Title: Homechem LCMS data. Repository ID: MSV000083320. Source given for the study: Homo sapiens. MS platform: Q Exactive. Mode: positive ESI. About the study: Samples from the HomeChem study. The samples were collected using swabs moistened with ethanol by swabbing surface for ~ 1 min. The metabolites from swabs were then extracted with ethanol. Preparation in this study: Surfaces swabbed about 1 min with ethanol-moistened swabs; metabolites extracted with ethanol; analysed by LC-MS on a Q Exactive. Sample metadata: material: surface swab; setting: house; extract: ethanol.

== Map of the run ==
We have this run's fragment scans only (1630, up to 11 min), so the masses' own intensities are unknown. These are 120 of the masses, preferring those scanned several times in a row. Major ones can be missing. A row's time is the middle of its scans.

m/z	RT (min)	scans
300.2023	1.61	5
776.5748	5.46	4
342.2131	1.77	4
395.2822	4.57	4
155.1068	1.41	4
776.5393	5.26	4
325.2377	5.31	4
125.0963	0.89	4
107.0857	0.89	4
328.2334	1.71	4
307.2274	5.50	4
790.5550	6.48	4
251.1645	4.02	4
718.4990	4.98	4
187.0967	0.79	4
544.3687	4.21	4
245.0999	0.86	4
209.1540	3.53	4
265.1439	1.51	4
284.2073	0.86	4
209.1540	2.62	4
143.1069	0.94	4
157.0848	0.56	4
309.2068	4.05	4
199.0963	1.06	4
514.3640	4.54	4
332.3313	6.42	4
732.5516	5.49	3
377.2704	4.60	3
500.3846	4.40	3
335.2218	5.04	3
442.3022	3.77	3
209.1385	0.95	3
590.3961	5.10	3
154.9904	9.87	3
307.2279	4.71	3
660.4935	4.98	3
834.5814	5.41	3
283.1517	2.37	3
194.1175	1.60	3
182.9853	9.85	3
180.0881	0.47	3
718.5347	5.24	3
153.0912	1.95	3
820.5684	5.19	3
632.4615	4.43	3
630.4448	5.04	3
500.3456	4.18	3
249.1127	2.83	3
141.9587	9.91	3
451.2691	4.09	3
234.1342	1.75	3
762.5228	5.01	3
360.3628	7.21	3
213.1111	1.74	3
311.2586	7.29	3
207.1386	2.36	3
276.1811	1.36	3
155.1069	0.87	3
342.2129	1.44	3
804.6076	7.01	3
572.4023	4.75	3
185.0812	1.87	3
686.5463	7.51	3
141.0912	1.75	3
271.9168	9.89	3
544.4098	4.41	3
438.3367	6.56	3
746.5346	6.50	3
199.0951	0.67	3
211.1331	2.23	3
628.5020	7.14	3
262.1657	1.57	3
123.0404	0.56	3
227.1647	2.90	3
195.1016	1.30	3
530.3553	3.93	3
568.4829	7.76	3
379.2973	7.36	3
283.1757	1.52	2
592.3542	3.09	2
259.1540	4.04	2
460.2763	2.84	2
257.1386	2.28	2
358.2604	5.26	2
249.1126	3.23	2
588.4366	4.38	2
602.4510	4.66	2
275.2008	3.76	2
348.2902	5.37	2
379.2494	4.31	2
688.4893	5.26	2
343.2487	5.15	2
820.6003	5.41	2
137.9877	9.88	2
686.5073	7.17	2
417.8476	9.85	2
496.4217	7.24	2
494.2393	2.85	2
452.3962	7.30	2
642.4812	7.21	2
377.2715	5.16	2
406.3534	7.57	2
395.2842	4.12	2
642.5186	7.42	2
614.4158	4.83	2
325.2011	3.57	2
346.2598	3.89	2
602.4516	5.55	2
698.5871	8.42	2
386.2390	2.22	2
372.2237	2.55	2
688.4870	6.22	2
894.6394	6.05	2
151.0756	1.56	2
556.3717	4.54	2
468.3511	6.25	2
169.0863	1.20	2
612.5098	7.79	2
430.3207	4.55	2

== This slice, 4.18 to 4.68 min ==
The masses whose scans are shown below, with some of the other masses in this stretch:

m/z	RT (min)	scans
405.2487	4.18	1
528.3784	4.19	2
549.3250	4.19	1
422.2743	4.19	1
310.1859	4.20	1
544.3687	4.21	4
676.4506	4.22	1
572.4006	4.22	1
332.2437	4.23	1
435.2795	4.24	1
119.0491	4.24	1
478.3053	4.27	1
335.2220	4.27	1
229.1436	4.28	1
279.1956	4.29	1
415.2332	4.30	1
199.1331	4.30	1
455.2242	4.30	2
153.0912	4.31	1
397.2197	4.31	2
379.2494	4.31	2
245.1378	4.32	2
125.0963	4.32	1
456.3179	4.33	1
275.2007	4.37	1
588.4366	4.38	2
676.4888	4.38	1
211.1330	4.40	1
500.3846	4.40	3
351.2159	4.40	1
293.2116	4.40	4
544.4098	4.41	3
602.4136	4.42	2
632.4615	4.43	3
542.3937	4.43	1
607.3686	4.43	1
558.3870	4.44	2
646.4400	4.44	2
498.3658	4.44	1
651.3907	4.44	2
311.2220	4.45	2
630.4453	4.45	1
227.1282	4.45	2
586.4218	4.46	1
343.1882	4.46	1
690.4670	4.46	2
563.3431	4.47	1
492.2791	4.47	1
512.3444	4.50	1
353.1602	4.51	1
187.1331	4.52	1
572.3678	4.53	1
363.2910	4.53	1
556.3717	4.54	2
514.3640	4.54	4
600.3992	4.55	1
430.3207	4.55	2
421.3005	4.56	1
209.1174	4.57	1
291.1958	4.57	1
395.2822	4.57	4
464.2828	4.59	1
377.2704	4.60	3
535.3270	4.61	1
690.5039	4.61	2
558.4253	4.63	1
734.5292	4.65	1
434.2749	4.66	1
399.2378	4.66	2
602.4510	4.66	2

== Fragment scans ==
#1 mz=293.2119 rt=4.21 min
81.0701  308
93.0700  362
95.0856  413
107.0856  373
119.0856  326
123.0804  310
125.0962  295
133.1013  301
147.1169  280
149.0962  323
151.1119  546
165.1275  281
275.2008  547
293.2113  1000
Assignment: Composition C18H29O3+; not identified further. Confidence 1.00.
Assigned peaks: 293.2113 = C18H29O3+ (precursor); 275.2008 = C18H27O2+; 165.1275 = C11H17O+; 151.1119 = C10H15O+; 149.0962 = C10H13O+; 147.1169 = C11H15+; 125.0962 = C8H13O+; 123.0804 = C8H11O+; 119.0856 = C9H11+; 107.0856 = C8H11+; 95.0856 = C7H11+; 93.0700 = C7H9+; 81.0701 = C6H9+

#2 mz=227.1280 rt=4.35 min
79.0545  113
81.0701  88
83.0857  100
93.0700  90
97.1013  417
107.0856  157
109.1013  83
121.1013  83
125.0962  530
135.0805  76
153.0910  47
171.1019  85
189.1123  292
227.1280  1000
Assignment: Composition C12H19O4+; not identified further. May be an in-source fragment. Confidence 1.00.
Assigned peaks: 227.1280 = C12H19O4+ (precursor); 189.1123 = C9H17O4+; 171.1019 = C9H15O3+; 153.0910 = C9H13O2+; 135.0805 = C9H11O+; 125.0962 = C8H13O+; 121.1013 = C9H13+; 109.1013 = C8H13+; 107.0856 = C8H11+; 97.1013 = C7H13+; 93.0700 = C7H9+; 83.0857 = C6H11+; 81.0701 = C6H9+; 79.0545 = C6H7+

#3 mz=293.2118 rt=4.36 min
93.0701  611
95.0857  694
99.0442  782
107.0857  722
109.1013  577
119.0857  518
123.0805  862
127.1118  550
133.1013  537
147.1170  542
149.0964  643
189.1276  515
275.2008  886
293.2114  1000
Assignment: Composition C18H29O3+; not identified further. Confidence 1.00.
Assigned peaks: 293.2114 = C18H29O3+ (precursor); 275.2008 = C18H27O2+; 189.1276 = C13H17O+; 149.0964 = C10H13O+; 147.1170 = C11H15+; 127.1118 = C8H15O+; 123.0805 = C8H11O+; 119.0857 = C9H11+; 109.1013 = C8H13+; 107.0857 = C8H11+; 99.0442 = C5H7O2+; 95.0857 = C7H11+; 93.0701 = C7H9+

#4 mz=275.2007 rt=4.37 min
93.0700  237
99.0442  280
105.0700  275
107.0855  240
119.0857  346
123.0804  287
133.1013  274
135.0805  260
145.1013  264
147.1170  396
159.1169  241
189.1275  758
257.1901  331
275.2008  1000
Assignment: Composition C18H27O2+; not identified further. Confidence 1.00.
Assigned peaks: 275.2008 = C18H27O2+ (precursor); 257.1901 = C18H25O+; 189.1275 = C13H17O+; 159.1169 = C12H15+; 147.1170 = C11H15+; 145.1013 = C11H13+; 135.0805 = C9H11O+; 123.0804 = C8H11O+; 119.0857 = C9H11+; 107.0855 = C8H11+; 105.0700 = C8H9+; 99.0442 = C5H7O2+; 93.0700 = C7H9+

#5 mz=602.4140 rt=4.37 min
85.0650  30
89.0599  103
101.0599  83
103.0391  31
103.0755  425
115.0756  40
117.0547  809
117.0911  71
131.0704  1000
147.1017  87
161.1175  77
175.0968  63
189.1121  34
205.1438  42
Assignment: Likely formula C28H56O12 ([M+NH4]+, ion C28H60NO12+). Confidence 0.95.
Assigned peaks: 205.1438 = C10H21O4+; 175.0968 = C8H15O4+; 161.1175 = C8H17O3+; 147.1017 = C7H15O3+; 131.0704 = C6H11O3+; 117.0911 = C6H13O2+; 117.0547 = C5H9O3+; 103.0755 = C5H11O2+; 101.0599 = C5H9O2+; 89.0599 = C4H9O2+

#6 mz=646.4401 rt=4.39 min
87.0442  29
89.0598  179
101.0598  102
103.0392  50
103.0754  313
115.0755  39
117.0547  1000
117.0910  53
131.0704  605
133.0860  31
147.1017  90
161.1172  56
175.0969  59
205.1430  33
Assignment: Likely formula C30H60O13 ([M+NH4]+, ion C30H64NO13+). Confidence 0.99. Likely class: Carboxylic acids and derivatives.
Assigned peaks: 175.0969 = C8H15O4+; 161.1172 = C8H17O3+; 147.1017 = C7H15O3+; 131.0704 = C6H11O3+; 117.0910 = C6H13O2+; 117.0547 = C5H9O3+; 103.0754 = C5H11O2+; 103.0392 = C4H7O3+; 101.0598 = C5H9O2+; 89.0598 = C4H9O2+

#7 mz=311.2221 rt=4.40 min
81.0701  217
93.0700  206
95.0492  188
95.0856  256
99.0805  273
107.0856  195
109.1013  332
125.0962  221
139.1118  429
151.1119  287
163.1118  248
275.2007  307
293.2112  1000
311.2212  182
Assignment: Composition C18H31O4+; not identified further. Confidence 1.00. Likely class: Fatty Acyls.
Assigned peaks: 311.2212 = C18H31O4+ (precursor); 293.2112 = C18H29O3+; 275.2007 = C18H27O2+; 163.1118 = C11H15O+; 151.1119 = C10H15O+; 139.1118 = C9H15O+; 125.0962 = C8H13O+; 109.1013 = C8H13+; 107.0856 = C8H11+; 99.0805 = C6H11O+; 95.0856 = C7H11+; 95.0492 = C6H7O+; 93.0700 = C7H9+; 81.0701 = C6H9+

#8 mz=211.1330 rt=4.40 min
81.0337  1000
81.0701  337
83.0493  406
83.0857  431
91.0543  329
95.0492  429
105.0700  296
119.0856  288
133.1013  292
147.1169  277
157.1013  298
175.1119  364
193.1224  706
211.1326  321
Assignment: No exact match. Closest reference: Brassylic acid, O=C(O)CCCCCCCCCCCC(=O)O ([M+H-H2O]+ 227.1642), shifted by -16.0313 (-CH4). That gives C12H19O3+. Treat the relationship as a lead only.
Assigned peaks: 211.1326 = C12H19O3+ (precursor); 193.1224 = C12H17O2+; 175.1119 = C12H15O+; 157.1013 = C12H13+; 147.1169 = C11H15+; 119.0856 = C9H11+; 105.0700 = C8H9+; 95.0492 = C6H7O+; 91.0543 = C7H7+; 83.0857 = C6H11+; 83.0493 = C5H7O+; 81.0701 = C6H9+; 81.0337 = C5H5O+

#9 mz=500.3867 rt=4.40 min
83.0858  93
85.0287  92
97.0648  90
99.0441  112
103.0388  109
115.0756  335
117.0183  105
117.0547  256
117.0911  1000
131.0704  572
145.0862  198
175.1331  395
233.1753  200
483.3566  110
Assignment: Low-mass fragments fit 145.0862 C7H13O3+, 131.0704 C6H11O3+, 117.0911 C6H13O2+, 117.0547 C5H9O3+, 117.0183 C4H5O4+, 115.0756 C6H11O2+, 103.0388 C4H7O3+, 99.0441 C5H7O2+, 97.0648 C6H9O+, 85.0287 C4H5O2+, 83.0858 C6H11+. Tentative formulas, best first: C28H55NO4P+ 0.16. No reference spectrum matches.

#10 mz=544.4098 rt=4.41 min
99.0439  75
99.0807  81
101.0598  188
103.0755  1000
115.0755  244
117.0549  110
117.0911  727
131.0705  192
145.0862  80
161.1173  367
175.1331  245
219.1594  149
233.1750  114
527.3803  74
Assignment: Likely formula C26H54O10 ([M+NH4]+, ion C26H58NO10+). Confidence 0.96.
Chance of each structure for C26H54O10 [M+NH4]+: CC(O)COC(C)COC(C)COC(C)COC(C)COC(C)COC(C)COC(C)COCCO (in silico) 15%; CCOCC(O)COC(C)COC(C)COC(C)COC(C)COC(C)COC(C)COC(C)CO 5%; CC(CO)OCC(C)OCC(C)OCC(C)OCC(C)OCC(C)OCC(C)OCC(C)OCCO (in silico) 5%; none of these 75%
Assigned peaks: 527.3803 = C26H55O10+; 233.1750 = C12H25O4+; 219.1594 = C11H23O4+; 175.1331 = C9H19O3+; 161.1173 = C8H17O3+; 145.0862 = C7H13O3+; 131.0705 = C6H11O3+; 117.0911 = C6H13O2+; 117.0549 = C5H9O3+; 115.0755 = C6H11O2+; 103.0755 = C5H11O2+; 101.0598 = C5H9O2+; 99.0807 = C6H11O+; 99.0439 = C5H7O2+

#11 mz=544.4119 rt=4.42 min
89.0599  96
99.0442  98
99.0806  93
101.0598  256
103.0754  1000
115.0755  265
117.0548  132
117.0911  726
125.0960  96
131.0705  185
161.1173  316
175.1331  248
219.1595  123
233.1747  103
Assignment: Low-mass fragments fit 161.1173 C8H17O3+, 131.0705 C6H11O3+, 125.0960 C8H13O+, 117.0911 C6H13O2+, 117.0548 C5H9O3+, 115.0755 C6H11O2+, 103.0754 C5H11O2+, 101.0598 C5H9O2+, 99.0806 C6H11O+, 99.0442 C5H7O2+, 89.0599 C4H9O2+. Tentative formulas, best first: C32H54N3O4+ 0.40. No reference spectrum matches.

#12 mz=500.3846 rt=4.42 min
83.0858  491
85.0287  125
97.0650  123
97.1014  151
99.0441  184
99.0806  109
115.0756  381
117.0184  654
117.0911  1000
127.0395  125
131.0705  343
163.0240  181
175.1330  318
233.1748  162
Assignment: Low-mass fragments fit 131.0705 C6H11O3+, 127.0395 C6H7O3+, 117.0911 C6H13O2+, 117.0184 C4H5O4+, 115.0756 C6H11O2+, 99.0806 C6H11O+, 99.0441 C5H7O2+, 97.1014 C7H13+, 97.0650 C6H9O+, 85.0287 C4H5O2+, 83.0858 C6H11+. Formula: undetermined. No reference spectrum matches.

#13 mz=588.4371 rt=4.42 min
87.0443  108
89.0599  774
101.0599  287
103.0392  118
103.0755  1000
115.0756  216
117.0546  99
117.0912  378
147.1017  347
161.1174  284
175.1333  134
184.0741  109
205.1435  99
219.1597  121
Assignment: Low-mass fragments fit 161.1174 C8H17O3+, 147.1017 C7H15O3+, 117.0912 C6H13O2+, 117.0546 C5H9O3+, 115.0756 C6H11O2+, 103.0755 C5H11O2+, 103.0392 C4H7O3+, 101.0599 C5H9O2+, 89.0599 C4H9O2+, 87.0443 C4H7O2+. Possible markers: 89.0599 (polyethylene glycol unit). Tentative formulas, best first: C34H58N3O5+ 0.08. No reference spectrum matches.

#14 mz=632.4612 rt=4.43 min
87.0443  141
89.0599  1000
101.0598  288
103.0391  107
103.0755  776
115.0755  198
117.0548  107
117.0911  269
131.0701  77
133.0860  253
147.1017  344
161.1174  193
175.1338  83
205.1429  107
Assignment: Likely formula C30H62O12 ([M+NH4]+, ion C30H66NO12+). Confidence 0.98. Likely class: Organooxygen compounds.
Assigned peaks: 205.1429 = C10H21O4+; 175.1338 = C9H19O3+; 161.1174 = C8H17O3+; 147.1017 = C7H15O3+; 131.0701 = C6H11O3+; 117.0911 = C6H13O2+; 117.0548 = C5H9O3+; 115.0755 = C6H11O2+; 103.0755 = C5H11O2+; 103.0391 = C4H7O3+; 101.0598 = C5H9O2+; 89.0599 = C4H9O2+; 87.0443 = C4H7O2+

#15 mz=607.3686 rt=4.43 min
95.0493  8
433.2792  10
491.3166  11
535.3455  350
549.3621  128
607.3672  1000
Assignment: Appears at about the same time as scan 5, and the two masses fit one molecule, C28H56O12, as [M+NH4]+ there and [M+Na]+ here. So this ion is probably C28H56NaO12+.
Assigned peaks: 607.3672 = C28H56NaO12+ (precursor); 535.3455 = C25H52NaO10+

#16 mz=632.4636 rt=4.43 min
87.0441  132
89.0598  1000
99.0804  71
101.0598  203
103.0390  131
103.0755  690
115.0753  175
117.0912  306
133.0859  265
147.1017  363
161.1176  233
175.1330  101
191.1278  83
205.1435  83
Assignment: Low-mass fragments fit 161.1176 C8H17O3+, 147.1017 C7H15O3+, 117.0912 C6H13O2+, 115.0753 C6H11O2+, 103.0755 C5H11O2+, 103.0390 C4H7O3+, 101.0598 C5H9O2+, 99.0804 C6H11O+, 89.0598 C4H9O2+, 87.0441 C4H7O2+. Possible markers: 89.0598 (polyethylene glycol unit). Formula: undetermined. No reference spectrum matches.

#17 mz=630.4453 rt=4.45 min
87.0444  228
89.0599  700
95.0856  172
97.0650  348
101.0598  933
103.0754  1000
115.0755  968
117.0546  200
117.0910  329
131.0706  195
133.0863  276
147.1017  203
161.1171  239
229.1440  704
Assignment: Likely formula C30H60O12 ([M+NH4]+, ion C30H64NO12+). A better scan would help confirm this. Confidence 0.84.
Assigned peaks: 229.1440 = C12H21O4+; 161.1171 = C8H17O3+; 147.1017 = C7H15O3+; 131.0706 = C6H11O3+; 117.0910 = C6H13O2+; 117.0546 = C5H9O3+; 115.0755 = C6H11O2+; 103.0754 = C5H11O2+; 101.0598 = C5H9O2+; 97.0650 = C6H9O+; 95.0856 = C7H11+; 89.0599 = C4H9O2+; 87.0444 = C4H7O2+

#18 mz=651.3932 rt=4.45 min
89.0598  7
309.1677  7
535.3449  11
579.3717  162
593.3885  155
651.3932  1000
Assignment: Likely formula C30H60O13 ([M+Na]+, ion C30H60NaO13+). Confidence 0.92. Likely class: Carboxylic acids and derivatives. Another ion of the same compound would help confirm this.
Assigned peaks: 651.3932 = C30H60NaO13+ (precursor); 579.3717 = C27H56NaO11+; 535.3449 = C25H52NaO10+; 89.0598 = C4H9O2+

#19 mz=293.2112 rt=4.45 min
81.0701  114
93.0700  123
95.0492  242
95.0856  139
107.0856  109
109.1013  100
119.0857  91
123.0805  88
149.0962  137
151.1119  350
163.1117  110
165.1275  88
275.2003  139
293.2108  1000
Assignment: Composition C18H29O3+; not identified further. Confidence 1.00.
Assigned peaks: 293.2108 = C18H29O3+ (precursor); 275.2003 = C18H27O2+; 165.1275 = C11H17O+; 163.1117 = C11H15O+; 151.1119 = C10H15O+; 149.0962 = C10H13O+; 123.0805 = C8H11O+; 119.0857 = C9H11+; 109.1013 = C8H13+; 107.0856 = C8H11+; 95.0856 = C7H11+; 95.0492 = C6H7O+; 93.0700 = C7H9+; 81.0701 = C6H9+

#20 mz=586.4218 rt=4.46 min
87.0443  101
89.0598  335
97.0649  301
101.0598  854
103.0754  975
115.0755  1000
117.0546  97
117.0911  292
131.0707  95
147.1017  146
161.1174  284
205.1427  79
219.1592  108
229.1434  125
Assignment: Low-mass fragments fit 161.1174 C8H17O3+, 147.1017 C7H15O3+, 131.0707 C6H11O3+, 117.0911 C6H13O2+, 117.0546 C5H9O3+, 115.0755 C6H11O2+, 103.0754 C5H11O2+, 101.0598 C5H9O2+, 97.0649 C6H9O+, 89.0598 C4H9O2+, 87.0443 C4H7O2+. Possible markers: 89.0598 (polyethylene glycol unit). Tentative formulas, best first: C34H56N3O5+ 0.40. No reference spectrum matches.

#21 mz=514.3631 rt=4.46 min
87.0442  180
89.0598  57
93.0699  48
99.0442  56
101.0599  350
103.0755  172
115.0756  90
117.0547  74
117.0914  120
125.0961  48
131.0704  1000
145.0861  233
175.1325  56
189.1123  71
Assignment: Low-mass fragments fit 145.0861 C7H13O3+, 131.0704 C6H11O3+, 117.0914 C6H13O2+, 117.0547 C5H9O3+, 115.0756 C6H11O2+, 103.0755 C5H11O2+, 101.0599 C5H9O2+, 99.0442 C5H7O2+, 89.0598 C4H9O2+, 87.0442 C4H7O2+. Formula: undetermined. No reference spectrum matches.

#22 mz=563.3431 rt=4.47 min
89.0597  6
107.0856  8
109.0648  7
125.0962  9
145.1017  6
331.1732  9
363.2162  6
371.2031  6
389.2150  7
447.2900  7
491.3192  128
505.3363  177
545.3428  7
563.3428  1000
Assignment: Likely formula C26H52O11 ([M+Na]+, ion C26H52NaO11+). Another ion of the same compound would help confirm this. Confidence 0.85.
Assigned peaks: 563.3428 = C26H52NaO11+ (precursor); 491.3192 = C23H48NaO9+; 389.2150 = C17H34NaO8+; 331.1732 = C14H28NaO7+; 125.0962 = C8H13O+; 109.0648 = C7H9O+; 107.0856 = C8H11+

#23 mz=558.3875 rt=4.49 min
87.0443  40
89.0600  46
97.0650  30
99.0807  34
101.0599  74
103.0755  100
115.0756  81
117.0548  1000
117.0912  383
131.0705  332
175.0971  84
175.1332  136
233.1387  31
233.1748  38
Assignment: Appears at about the same time as scan 22, and together they fit one molecule, C26H52O11, as [M+Na]+ there and [M+NH4]+ here. So this ion is probably C26H56NO11+.
Chance of each structure for C26H52O11 [M+NH4]+: CC(O)COC(C)COC(C)COC(C)COC(C)COC(C)COC(C)COC(C)COCC(=O)O (in silico) 9%; CC(CO)OCC(C)OCC(C)OCC(C)OCC(C)OCC(C)OCC(C)OCC(C)OCC(=O)O (in silico) 3%; none of these 88%
Assigned peaks: 175.1332 = C9H19O3+; 175.0971 = C8H15O4+; 131.0705 = C6H11O3+; 117.0912 = C6H13O2+; 117.0548 = C5H9O3+; 115.0756 = C6H11O2+; 103.0755 = C5H11O2+; 101.0599 = C5H9O2+; 89.0600 = C4H9O2+; 87.0443 = C4H7O2+

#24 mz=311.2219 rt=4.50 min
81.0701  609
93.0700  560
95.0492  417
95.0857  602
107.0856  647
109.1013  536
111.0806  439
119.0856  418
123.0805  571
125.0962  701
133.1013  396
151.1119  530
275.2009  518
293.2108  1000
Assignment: Composition C18H31O4+; not identified further. Confidence 1.00.
Assigned peaks: 293.2108 = C18H29O3+; 275.2009 = C18H27O2+; 151.1119 = C10H15O+; 125.0962 = C8H13O+; 123.0805 = C8H11O+; 119.0856 = C9H11+; 111.0806 = C7H11O+; 109.1013 = C8H13+; 107.0856 = C8H11+; 95.0857 = C7H11+; 95.0492 = C6H7O+; 93.0700 = C7H9+; 81.0701 = C6H9+

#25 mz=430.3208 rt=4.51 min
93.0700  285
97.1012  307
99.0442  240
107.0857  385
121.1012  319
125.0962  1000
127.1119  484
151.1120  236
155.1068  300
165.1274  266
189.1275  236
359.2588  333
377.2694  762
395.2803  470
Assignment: Low-mass fragments fit 165.1274 C11H17O+, 155.1068 C9H15O2+, 151.1120 C10H15O+, 127.1119 C8H15O+, 125.0962 C8H13O+, 121.1012 C9H13+, 107.0857 C8H11+, 99.0442 C5H7O2+, 97.1012 C7H13+, 93.0700 C7H9+. Formula: undetermined. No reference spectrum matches.

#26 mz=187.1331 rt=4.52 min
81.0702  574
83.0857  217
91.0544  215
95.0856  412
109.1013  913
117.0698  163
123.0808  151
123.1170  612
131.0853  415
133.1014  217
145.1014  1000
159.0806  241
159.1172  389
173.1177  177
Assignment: Likely formula C10H18O3 ([M+H]+, ion C10H19O3+). Confidence 0.91.
Assigned peaks: 173.1177 = C9H17O3+; 123.1170 = C9H15+; 123.0808 = C8H11O+; 117.0698 = C9H9+; 109.1013 = C8H13+; 95.0856 = C7H11+; 91.0544 = C7H7+; 83.0857 = C6H11+; 81.0702 = C6H9+

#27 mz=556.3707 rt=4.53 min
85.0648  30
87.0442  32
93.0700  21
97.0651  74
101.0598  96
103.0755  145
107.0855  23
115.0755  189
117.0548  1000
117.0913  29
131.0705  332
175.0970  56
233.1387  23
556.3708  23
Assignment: Likely formula C26H50O11 ([M+NH4]+, ion C26H54NO11+). Confidence 0.86.
Assigned peaks: 556.3708 = C26H54NO11+ (precursor); 175.0970 = C8H15O4+; 131.0705 = C6H11O3+; 117.0548 = C5H9O3+; 115.0755 = C6H11O2+; 103.0755 = C5H11O2+; 101.0598 = C5H9O2+; 97.0651 = C6H9O+

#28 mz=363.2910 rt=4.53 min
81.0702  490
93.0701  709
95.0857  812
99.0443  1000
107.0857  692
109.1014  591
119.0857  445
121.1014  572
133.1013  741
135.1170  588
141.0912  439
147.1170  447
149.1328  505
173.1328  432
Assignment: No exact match. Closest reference: Androstane-3,17-diol, CC12CCC3C(CCC4CC(O)CCC43C)C1CCC2O ([M+H]+ 293.2475), shifted by +70.0419 (+C4H6O). Formula C23H38O3, [M+H]+. The link is tentative.
Assigned peaks: 173.1328 = C13H17+; 149.1328 = C11H17+; 147.1170 = C11H15+; 141.0912 = C8H13O2+; 135.1170 = C10H15+; 121.1014 = C9H13+; 119.0857 = C9H11+; 109.1014 = C8H13+; 107.0857 = C8H11+; 95.0857 = C7H11+; 93.0701 = C7H9+; 81.0702 = C6H9+

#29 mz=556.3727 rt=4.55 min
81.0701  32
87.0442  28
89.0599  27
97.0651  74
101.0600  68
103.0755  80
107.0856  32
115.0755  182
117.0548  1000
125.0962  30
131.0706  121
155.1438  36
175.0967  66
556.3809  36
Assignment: Likely formula C26H50O11 ([M+NH4]+, ion C26H54NO11+). Confidence 0.86.
Assigned peaks: 175.0967 = C8H15O4+; 131.0706 = C6H11O3+; 117.0548 = C5H9O3+; 115.0755 = C6H11O2+; 103.0755 = C5H11O2+; 101.0600 = C5H9O2+; 97.0651 = C6H9O+

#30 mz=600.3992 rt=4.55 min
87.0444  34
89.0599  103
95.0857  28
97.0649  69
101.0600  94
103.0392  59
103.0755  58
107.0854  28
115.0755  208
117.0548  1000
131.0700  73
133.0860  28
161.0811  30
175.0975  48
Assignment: Low-mass fragments fit 117.0548 C5H9O3+, 115.0755 C6H11O2+, 103.0755 C5H11O2+, 103.0392 C4H7O3+, 101.0600 C5H9O2+, 97.0649 C6H9O+, 89.0599 C4H9O2+. Formula: undetermined. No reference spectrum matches.

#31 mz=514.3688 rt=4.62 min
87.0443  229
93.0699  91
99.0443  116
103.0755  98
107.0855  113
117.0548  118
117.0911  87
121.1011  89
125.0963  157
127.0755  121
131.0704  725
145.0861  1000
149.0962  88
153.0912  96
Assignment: Low-mass fragments fit 149.0962 C10H13O+, 145.0861 C7H13O3+, 131.0704 C6H11O3+, 127.0755 C7H11O2+, 125.0963 C8H13O+, 121.1011 C9H13+, 117.0911 C6H13O2+, 117.0548 C5H9O3+, 107.0855 C8H11+, 103.0755 C5H11O2+, 99.0443 C5H7O2+, 93.0699 C7H9+, 87.0443 C4H7O2+. Tentative formulas, best first: C27H52N3O4S+ 0.10. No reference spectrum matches.

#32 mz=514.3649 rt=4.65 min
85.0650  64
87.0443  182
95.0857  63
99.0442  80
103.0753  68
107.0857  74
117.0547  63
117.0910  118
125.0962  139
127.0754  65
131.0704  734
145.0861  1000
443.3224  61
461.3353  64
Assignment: Low-mass fragments fit 145.0861 C7H13O3+, 131.0704 C6H11O3+, 127.0754 C7H11O2+, 125.0962 C8H13O+, 117.0910 C6H13O2+, 117.0547 C5H9O3+, 107.0857 C8H11+, 103.0753 C5H11O2+, 99.0442 C5H7O2+, 95.0857 C7H11+, 87.0443 C4H7O2+, 85.0650 C5H9O+. Formula: undetermined. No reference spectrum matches.

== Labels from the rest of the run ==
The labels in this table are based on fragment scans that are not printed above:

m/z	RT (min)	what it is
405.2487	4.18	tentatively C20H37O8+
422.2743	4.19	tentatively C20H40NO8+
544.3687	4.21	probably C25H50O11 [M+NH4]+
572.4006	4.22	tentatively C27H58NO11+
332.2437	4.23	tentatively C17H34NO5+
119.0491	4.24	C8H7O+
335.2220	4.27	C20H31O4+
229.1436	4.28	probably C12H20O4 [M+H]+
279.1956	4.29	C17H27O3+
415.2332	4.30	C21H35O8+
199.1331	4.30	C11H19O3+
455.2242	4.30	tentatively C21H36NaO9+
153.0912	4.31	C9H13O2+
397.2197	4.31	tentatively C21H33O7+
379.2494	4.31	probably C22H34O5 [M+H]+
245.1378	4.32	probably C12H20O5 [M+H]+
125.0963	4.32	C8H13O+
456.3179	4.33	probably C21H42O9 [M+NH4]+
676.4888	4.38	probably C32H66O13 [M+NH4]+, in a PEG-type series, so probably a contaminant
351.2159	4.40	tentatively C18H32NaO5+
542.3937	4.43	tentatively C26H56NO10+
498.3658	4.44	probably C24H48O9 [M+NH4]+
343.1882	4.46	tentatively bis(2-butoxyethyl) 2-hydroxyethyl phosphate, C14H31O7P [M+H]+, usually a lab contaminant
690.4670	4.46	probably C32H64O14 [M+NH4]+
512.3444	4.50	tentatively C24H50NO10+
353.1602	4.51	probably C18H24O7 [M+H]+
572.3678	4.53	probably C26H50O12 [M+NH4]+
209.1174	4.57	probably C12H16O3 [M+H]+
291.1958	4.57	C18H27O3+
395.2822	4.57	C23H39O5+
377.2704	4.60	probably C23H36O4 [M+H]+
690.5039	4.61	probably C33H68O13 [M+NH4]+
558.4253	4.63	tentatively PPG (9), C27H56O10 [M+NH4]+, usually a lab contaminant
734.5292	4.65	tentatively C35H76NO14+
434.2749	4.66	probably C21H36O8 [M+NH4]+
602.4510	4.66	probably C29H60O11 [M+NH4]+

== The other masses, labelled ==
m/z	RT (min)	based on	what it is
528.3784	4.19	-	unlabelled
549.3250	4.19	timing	probably [M+Na]+ of the molecule that gives 544.3687 (C25H50O11)
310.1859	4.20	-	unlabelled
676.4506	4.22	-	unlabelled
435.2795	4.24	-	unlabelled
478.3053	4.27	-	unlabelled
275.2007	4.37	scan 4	C18H27O2+
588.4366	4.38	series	likely an ethoxylated polymer, in a series with steps of C2H4O
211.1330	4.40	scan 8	C12H19O3+
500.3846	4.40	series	likely an ethoxylated polymer, in a series with steps of C2H4O
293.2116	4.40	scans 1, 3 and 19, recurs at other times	C18H29O3+ (perhaps background, or a peak's tail)
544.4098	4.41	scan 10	probably C26H54O10 [M+NH4]+, in a PEG-type series, so probably a contaminant
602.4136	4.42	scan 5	probably C28H56O12 [M+NH4]+
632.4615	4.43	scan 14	probably C30H62O12 [M+NH4]+, in a PEG-type series, so probably a contaminant
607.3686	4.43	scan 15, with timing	probably [M+Na]+ of the molecule that gives 602.4136 (C28H56O12)
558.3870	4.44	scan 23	probably C26H52O11 [M+NH4]+
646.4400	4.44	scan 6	probably C30H60O13 [M+NH4]+
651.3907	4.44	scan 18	probably C30H60O13 [M+Na]+
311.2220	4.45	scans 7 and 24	C18H31O4+
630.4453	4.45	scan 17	probably C30H60O12 [M+NH4]+
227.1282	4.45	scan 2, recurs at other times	C12H19O4+ (perhaps background, or a peak's tail)
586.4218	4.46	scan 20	unlabelled
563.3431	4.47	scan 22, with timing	probably [M+Na]+ of the molecule that gives 558.3870 (C26H52O11)
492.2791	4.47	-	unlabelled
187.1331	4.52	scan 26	probably C10H18O3 [M+H]+
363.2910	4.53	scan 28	probably C23H38O3 [M+H]+
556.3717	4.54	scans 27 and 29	probably C26H50O11 [M+NH4]+
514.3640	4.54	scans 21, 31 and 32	unlabelled
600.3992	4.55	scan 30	unlabelled
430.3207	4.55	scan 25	unlabelled
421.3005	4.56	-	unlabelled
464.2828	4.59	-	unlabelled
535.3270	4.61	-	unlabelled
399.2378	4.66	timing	probably [M+H-H2O]+ of the molecule that gives 434.2749 (C21H36O8)

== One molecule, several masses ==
- At 4.21 min, 2 masses probably come from one molecule, C25H50O11: 544.3687 [M+NH4]+ and 549.3250 [M+Na]+.
- At 4.42 min, 2 masses probably come from one molecule, C28H56O12: 602.4136 [M+NH4]+ and 607.3686 [M+Na]+.
- At 4.44 min, 2 masses probably come from one molecule, C26H52O11: 558.3870 [M+NH4]+ and 563.3431 [M+Na]+.
- At 4.66 min, 2 masses probably come from one molecule, C21H36O8: 434.2749 [M+NH4]+ and 399.2378 [M+H-H2O]+.